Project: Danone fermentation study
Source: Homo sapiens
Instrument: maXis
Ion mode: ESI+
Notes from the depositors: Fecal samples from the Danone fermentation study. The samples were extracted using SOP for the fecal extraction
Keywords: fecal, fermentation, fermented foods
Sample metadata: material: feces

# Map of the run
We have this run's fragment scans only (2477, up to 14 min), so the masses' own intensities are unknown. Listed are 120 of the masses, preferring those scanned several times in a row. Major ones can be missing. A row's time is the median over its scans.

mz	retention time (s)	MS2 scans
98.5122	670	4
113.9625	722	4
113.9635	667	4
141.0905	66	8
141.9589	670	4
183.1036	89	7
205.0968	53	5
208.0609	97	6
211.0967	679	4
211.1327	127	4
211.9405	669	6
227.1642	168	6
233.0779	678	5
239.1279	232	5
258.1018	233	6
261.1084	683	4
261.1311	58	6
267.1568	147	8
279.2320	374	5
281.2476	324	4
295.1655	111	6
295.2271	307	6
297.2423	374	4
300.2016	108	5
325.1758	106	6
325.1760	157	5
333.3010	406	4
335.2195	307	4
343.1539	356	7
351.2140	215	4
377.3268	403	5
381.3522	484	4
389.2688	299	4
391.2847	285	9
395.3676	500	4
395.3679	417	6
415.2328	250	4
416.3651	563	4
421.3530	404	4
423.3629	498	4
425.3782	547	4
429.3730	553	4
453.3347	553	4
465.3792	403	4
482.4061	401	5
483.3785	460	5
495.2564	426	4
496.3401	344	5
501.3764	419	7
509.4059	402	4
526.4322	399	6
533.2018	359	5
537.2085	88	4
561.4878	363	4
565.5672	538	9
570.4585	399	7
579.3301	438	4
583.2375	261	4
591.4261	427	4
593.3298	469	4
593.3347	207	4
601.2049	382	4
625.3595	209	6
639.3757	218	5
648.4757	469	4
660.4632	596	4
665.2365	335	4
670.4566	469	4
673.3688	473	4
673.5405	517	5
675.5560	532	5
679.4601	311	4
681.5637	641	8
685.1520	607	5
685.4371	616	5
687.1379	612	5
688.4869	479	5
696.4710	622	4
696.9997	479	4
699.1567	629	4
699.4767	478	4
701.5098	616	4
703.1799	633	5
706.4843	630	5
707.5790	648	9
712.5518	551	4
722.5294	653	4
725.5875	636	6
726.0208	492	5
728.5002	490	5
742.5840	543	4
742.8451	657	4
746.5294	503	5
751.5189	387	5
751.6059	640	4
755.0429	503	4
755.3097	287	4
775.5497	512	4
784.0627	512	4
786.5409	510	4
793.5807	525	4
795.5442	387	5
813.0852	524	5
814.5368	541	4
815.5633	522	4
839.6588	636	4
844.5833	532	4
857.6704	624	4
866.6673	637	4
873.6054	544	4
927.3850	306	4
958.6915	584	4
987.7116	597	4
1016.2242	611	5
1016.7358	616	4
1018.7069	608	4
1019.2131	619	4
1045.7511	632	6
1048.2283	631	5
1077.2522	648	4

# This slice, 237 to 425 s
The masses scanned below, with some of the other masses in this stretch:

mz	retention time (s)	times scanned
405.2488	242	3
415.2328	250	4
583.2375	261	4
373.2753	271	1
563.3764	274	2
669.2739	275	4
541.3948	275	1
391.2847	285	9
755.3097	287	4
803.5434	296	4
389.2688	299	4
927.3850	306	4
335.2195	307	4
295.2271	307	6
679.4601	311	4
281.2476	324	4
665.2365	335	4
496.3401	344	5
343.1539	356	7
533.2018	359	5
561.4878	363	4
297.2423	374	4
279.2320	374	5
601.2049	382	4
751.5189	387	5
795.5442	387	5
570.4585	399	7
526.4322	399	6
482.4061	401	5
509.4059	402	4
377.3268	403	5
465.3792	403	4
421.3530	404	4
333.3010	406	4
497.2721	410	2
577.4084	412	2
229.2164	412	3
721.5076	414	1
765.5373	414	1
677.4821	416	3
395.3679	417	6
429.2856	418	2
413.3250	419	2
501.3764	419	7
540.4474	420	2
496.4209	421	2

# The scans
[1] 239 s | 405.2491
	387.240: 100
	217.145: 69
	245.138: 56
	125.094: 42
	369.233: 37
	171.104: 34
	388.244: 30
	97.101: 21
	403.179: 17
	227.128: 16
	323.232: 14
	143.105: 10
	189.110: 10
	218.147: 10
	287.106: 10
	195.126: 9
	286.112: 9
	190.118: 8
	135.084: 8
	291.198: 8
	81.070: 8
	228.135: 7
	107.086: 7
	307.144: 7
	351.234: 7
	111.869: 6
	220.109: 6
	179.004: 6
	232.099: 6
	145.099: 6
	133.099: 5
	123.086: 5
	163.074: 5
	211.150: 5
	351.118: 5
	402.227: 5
Ion formula probably C20H37O8+. This scan alone may not settle the call.

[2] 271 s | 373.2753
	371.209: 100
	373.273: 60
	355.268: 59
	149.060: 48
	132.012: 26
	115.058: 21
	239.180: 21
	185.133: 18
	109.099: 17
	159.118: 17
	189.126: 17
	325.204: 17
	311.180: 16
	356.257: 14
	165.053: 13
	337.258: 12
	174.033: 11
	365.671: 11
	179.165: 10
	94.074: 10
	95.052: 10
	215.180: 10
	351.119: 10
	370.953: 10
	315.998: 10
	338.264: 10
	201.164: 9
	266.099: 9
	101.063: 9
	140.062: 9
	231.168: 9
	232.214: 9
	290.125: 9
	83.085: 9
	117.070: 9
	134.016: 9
Ion formula C24H37O3+; adduct and structure open. This scan alone may not settle the call.

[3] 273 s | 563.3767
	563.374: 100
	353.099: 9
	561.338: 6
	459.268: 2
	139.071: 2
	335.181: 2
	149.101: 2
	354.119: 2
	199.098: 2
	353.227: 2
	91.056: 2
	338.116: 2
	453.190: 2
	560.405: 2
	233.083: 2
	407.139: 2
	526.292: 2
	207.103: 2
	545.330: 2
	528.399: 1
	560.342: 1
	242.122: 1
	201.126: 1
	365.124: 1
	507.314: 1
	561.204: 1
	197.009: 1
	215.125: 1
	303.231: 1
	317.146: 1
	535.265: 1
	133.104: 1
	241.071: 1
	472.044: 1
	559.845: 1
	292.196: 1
Ion formula probably C27H56NaO10+. Another ion of the same compound would help confirm this.

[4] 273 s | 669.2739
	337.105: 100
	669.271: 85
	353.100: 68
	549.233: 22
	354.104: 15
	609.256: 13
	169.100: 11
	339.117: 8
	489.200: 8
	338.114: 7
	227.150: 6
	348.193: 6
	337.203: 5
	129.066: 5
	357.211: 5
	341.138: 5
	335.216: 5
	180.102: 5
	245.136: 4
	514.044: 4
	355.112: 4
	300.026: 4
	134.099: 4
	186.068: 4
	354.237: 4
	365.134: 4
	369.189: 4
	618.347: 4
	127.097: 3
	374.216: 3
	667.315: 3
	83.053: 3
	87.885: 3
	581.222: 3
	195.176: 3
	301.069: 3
Ion formula probably C35H42N4NaO6S+. This scan alone may not settle the call.
Assigned peaks: 129.066: C5H9N2O2+; 169.100: C13H13+; 180.102: C10H14NO2+; 227.150: C10H19N4O2+; 549.233: C33H33N4O2S+; 669.271: precursor
Structure candidates for C35H42N4O6S [M+Na]+, most likely first: COc1ccc2c(OC3CC4C(=O)NC5(C(=O)O)CC5C=CCCCCN(C)C(=O)C4C3)cc(-c3nc(C(C)C)cs3)nc2c1C 0.28; COc1ccc2c(OC34CCCC3C(=O)N(C)CCCCC=CC3CC3(C(=O)O)NC4=O)cc(-c3nc(C(C)C)cs3)nc2c1C 0.04; other 0.68

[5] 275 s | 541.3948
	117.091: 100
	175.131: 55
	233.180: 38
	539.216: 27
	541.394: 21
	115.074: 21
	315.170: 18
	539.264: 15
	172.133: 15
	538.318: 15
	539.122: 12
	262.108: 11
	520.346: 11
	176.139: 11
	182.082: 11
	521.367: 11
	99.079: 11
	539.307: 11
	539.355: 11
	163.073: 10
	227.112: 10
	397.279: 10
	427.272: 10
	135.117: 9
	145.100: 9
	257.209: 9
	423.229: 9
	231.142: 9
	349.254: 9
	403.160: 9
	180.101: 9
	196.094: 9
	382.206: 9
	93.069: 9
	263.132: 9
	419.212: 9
[M+H]+ of C27H56O10, probably PPG (9), CC(O)COC(C)COC(C)COC(C)COC(C)COC(C)COC(C)COC(C)COC(C)CO.

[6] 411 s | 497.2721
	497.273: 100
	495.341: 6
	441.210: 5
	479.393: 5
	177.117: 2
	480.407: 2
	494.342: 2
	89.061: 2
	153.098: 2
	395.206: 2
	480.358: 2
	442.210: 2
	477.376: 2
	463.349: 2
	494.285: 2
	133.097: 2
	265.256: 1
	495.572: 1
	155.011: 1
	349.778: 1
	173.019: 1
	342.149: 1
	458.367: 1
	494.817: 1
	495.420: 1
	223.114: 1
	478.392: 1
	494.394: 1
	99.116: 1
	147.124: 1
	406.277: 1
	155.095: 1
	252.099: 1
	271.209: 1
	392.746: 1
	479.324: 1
Ion formula C24H42NaO9+; adduct and structure open. Another ion of the same compound would help confirm this.

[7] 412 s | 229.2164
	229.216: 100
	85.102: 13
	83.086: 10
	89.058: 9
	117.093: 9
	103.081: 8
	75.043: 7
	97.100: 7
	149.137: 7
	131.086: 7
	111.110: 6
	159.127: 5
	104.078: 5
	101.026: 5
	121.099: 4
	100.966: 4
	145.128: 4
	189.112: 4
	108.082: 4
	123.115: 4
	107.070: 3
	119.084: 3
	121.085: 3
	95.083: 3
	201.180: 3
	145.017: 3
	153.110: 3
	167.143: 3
Ion formula C14H29O2+; adduct and structure open.

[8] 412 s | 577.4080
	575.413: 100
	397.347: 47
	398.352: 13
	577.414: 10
Ion formula probably C34H57O7+. This scan alone may not settle the call. Some main peaks are unassigned, so the spectrum may be mixed.

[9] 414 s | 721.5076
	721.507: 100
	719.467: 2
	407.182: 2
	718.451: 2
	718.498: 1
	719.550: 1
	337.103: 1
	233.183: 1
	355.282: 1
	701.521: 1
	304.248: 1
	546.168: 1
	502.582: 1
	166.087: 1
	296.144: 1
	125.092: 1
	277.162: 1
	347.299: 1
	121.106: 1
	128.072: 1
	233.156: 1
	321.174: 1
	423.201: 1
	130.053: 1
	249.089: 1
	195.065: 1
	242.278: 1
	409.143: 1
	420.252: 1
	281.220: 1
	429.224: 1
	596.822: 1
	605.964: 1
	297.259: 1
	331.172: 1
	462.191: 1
Ion formula probably C36H74NaO12+. Another ion of the same compound would help confirm this.

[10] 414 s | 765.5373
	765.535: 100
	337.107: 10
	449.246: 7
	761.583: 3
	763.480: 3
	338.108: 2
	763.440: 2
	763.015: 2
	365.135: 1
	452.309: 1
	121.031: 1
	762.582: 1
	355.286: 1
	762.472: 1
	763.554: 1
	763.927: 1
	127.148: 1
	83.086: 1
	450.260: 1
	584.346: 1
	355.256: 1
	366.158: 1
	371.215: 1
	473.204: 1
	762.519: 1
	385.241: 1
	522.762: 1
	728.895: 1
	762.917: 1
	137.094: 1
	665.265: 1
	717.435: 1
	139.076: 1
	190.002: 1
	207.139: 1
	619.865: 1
Small ions: 139.076 C8H11O2+, 127.148 C9H19+.

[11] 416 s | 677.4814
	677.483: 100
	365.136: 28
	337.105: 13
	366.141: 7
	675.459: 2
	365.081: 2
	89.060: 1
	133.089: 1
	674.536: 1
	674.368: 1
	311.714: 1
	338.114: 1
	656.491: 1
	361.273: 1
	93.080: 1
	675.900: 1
Ion formula probably C34H70NaO11+. Another ion of the same compound would help confirm this.

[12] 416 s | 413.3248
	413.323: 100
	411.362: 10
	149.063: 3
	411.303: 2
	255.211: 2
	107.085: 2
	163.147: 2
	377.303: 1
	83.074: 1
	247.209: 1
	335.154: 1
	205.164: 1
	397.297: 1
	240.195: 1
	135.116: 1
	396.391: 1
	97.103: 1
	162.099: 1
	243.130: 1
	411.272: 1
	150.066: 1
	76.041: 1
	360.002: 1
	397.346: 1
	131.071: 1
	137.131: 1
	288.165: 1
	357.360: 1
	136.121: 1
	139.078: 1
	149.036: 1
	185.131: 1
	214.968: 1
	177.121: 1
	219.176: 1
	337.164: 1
Neutral losses: 2 H2O to 377.303. Small ions: 107.085 C8H11+.

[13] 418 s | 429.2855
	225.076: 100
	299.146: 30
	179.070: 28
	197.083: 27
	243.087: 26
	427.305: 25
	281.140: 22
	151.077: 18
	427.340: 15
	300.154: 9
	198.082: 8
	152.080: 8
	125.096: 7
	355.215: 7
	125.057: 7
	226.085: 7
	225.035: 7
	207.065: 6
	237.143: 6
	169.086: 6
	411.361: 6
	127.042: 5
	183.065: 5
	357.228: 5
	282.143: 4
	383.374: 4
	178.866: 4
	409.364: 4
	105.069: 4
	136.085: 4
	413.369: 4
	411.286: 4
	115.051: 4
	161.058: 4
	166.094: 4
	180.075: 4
Likely formula C23H40O7 ([M+H]+, ion C23H41O7+). This scan alone may not settle the call.
Assigned peaks: 105.069: C8H9+; 125.096: C8H13O+; 169.086: C9H13O3+; 179.070: C10H11O3+; 183.065: C9H11O4+; 207.065: C11H11O4+; 225.076: C11H13O5+; 243.087: C11H15O6+; 357.228: C19H33O6+

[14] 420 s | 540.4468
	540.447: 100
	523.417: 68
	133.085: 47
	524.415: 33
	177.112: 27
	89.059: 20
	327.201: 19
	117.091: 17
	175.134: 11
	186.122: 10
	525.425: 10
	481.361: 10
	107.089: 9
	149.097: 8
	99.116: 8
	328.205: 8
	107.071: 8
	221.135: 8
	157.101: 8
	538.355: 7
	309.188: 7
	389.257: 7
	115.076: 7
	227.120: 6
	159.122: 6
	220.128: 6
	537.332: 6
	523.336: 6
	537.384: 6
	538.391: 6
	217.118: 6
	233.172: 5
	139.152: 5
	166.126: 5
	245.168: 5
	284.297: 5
Ion formula probably C28H62NO8+.
Assigned peaks: 99.116: C7H15+; 107.071: C4H11O3+; 115.076: C6H11O2+; 117.091: C6H13O2+; 157.101: C12H13+; 175.134: C9H19O3+; 327.201: C14H31O8+; 524.415: C27H58NO8+; 540.447: precursor

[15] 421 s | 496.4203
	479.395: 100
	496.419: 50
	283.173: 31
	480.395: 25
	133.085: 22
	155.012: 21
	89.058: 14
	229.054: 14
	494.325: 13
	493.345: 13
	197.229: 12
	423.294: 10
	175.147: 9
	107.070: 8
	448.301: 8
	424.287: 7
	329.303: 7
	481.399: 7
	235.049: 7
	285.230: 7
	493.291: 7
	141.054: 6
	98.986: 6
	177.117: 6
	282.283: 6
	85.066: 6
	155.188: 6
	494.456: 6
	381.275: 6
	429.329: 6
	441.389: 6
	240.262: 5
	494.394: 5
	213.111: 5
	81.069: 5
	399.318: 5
Ion formula probably C26H58NO7+. This scan alone may not settle the call.

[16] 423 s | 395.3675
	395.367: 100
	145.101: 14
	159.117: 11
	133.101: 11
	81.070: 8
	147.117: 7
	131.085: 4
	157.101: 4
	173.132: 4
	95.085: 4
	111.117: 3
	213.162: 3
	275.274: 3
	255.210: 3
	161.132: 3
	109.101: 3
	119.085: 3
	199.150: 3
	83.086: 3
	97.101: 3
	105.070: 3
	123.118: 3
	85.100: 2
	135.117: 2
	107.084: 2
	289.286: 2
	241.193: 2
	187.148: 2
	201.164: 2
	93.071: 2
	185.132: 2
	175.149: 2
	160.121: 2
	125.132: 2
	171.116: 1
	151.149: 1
Ion formula probably C29H47+. Likely class: Steroids and steroid derivatives.
Assigned peaks: 81.070: C6H9+; 83.086: C6H11+; 85.100: C6H13+; 93.071: C7H9+; 95.085: C7H11+; 97.101: C7H13+; 105.070: C8H9+; 109.101: C8H13+; 111.117: C8H15+; 119.085: C9H11+; 123.118: C9H15+; 125.132: C9H17+; 131.085: C10H11+; 133.101: C10H13+; 135.117: C10H15+; 145.101: C11H13+; 147.117: C11H15+; 151.149: C11H19+; 157.101: C12H13+; 159.117: C12H15+; 161.132: C12H17+; 173.132: C13H17+; 185.132: C14H17+; 187.148: C14H19+; 201.164: C15H21+; 255.210: C19H27+; 275.274: C20H35+; 395.367: precursor
Structure candidates, most likely first: Ikshusterol, CCC(CCC(C)C1CCC2C3C(O)C=C4CC(O)CCC4(C)C3CCC12C)C(C)C as [M+H-2H2O]+ 0.19; Stigmast-4-ene-3,6-diol, CCC(CCC(C)C1CCC2C3CC(O)C4=CC(O)CCC4(C)C3CCC12C)C(C)C as [M+H-2H2O]+ 0.04; CCC(CCC(C)C1CCC2C3C=CC4=CC=CCC4(C)C3CCC12C)C(C)C as [M+H]+ 0.04; other 0.73

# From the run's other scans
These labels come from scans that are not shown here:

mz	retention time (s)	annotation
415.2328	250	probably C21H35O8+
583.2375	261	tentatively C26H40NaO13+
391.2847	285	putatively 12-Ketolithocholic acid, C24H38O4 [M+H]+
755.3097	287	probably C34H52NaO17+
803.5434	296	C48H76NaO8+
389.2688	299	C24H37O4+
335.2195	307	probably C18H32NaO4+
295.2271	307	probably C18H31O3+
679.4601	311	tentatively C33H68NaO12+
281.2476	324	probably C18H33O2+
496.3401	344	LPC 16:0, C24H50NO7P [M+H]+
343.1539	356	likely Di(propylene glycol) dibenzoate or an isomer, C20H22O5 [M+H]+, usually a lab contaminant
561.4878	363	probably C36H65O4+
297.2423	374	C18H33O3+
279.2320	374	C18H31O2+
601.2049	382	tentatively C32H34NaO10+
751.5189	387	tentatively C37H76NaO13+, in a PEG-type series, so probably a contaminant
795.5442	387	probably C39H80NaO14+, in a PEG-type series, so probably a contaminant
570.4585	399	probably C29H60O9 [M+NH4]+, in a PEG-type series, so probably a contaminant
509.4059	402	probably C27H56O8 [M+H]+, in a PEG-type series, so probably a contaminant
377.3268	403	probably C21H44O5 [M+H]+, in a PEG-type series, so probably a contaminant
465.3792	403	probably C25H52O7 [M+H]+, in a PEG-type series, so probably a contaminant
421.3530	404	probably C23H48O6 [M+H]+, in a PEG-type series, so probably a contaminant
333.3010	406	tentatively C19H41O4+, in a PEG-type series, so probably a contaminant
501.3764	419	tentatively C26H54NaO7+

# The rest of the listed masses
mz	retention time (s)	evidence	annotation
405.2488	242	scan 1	tentatively C20H37O8+
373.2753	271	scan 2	probably C24H37O3+
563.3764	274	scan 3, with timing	probably [M+Na]+ of the molecule that gives 541.3948 (likely PPG (9)), usually a lab contaminant
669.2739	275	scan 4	tentatively C35H42N4NaO6S+
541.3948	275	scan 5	likely PPG (9), C27H56O10 [M+H]+, usually a lab contaminant
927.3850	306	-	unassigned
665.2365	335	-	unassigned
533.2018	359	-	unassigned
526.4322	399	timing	probably [M+NH4]+ of the molecule that gives 509.4059 (C27H56O8), in a PEG-type series, so probably a contaminant
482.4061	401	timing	probably [M+NH4]+ of the molecule that gives 465.3792 (C25H52O7), in a PEG-type series, so probably a contaminant
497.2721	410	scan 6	probably C24H42NaO9+
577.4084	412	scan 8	tentatively C34H57O7+ (the spectrum may be mixed)
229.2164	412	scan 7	probably C14H29O2+
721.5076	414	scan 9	tentatively C36H74NaO12+
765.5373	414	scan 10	unassigned
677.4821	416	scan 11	tentatively C34H70NaO11+
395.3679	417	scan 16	tentatively C29H47+
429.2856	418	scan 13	probably C23H40O7 [M+H]+
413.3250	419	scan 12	unassigned
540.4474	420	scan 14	tentatively C28H62NO8+
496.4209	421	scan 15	tentatively C26H58NO7+

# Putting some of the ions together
- At 275 s, 2 masses probably come from one molecule, likely PPG (9) (C27H56O10), usually a lab contaminant: 541.3948 [M+H]+ and 563.3764 [M+Na]+.
- At 402 s, 2 masses probably come from one molecule, C27H56O8, in a PEG-type series, so probably a contaminant: 509.4059 [M+H]+ and 526.4322 [M+NH4]+.
- At 403 s, 2 masses probably come from one molecule, C25H52O7, in a PEG-type series, so probably a contaminant: 465.3792 [M+H]+ and 482.4061 [M+NH4]+.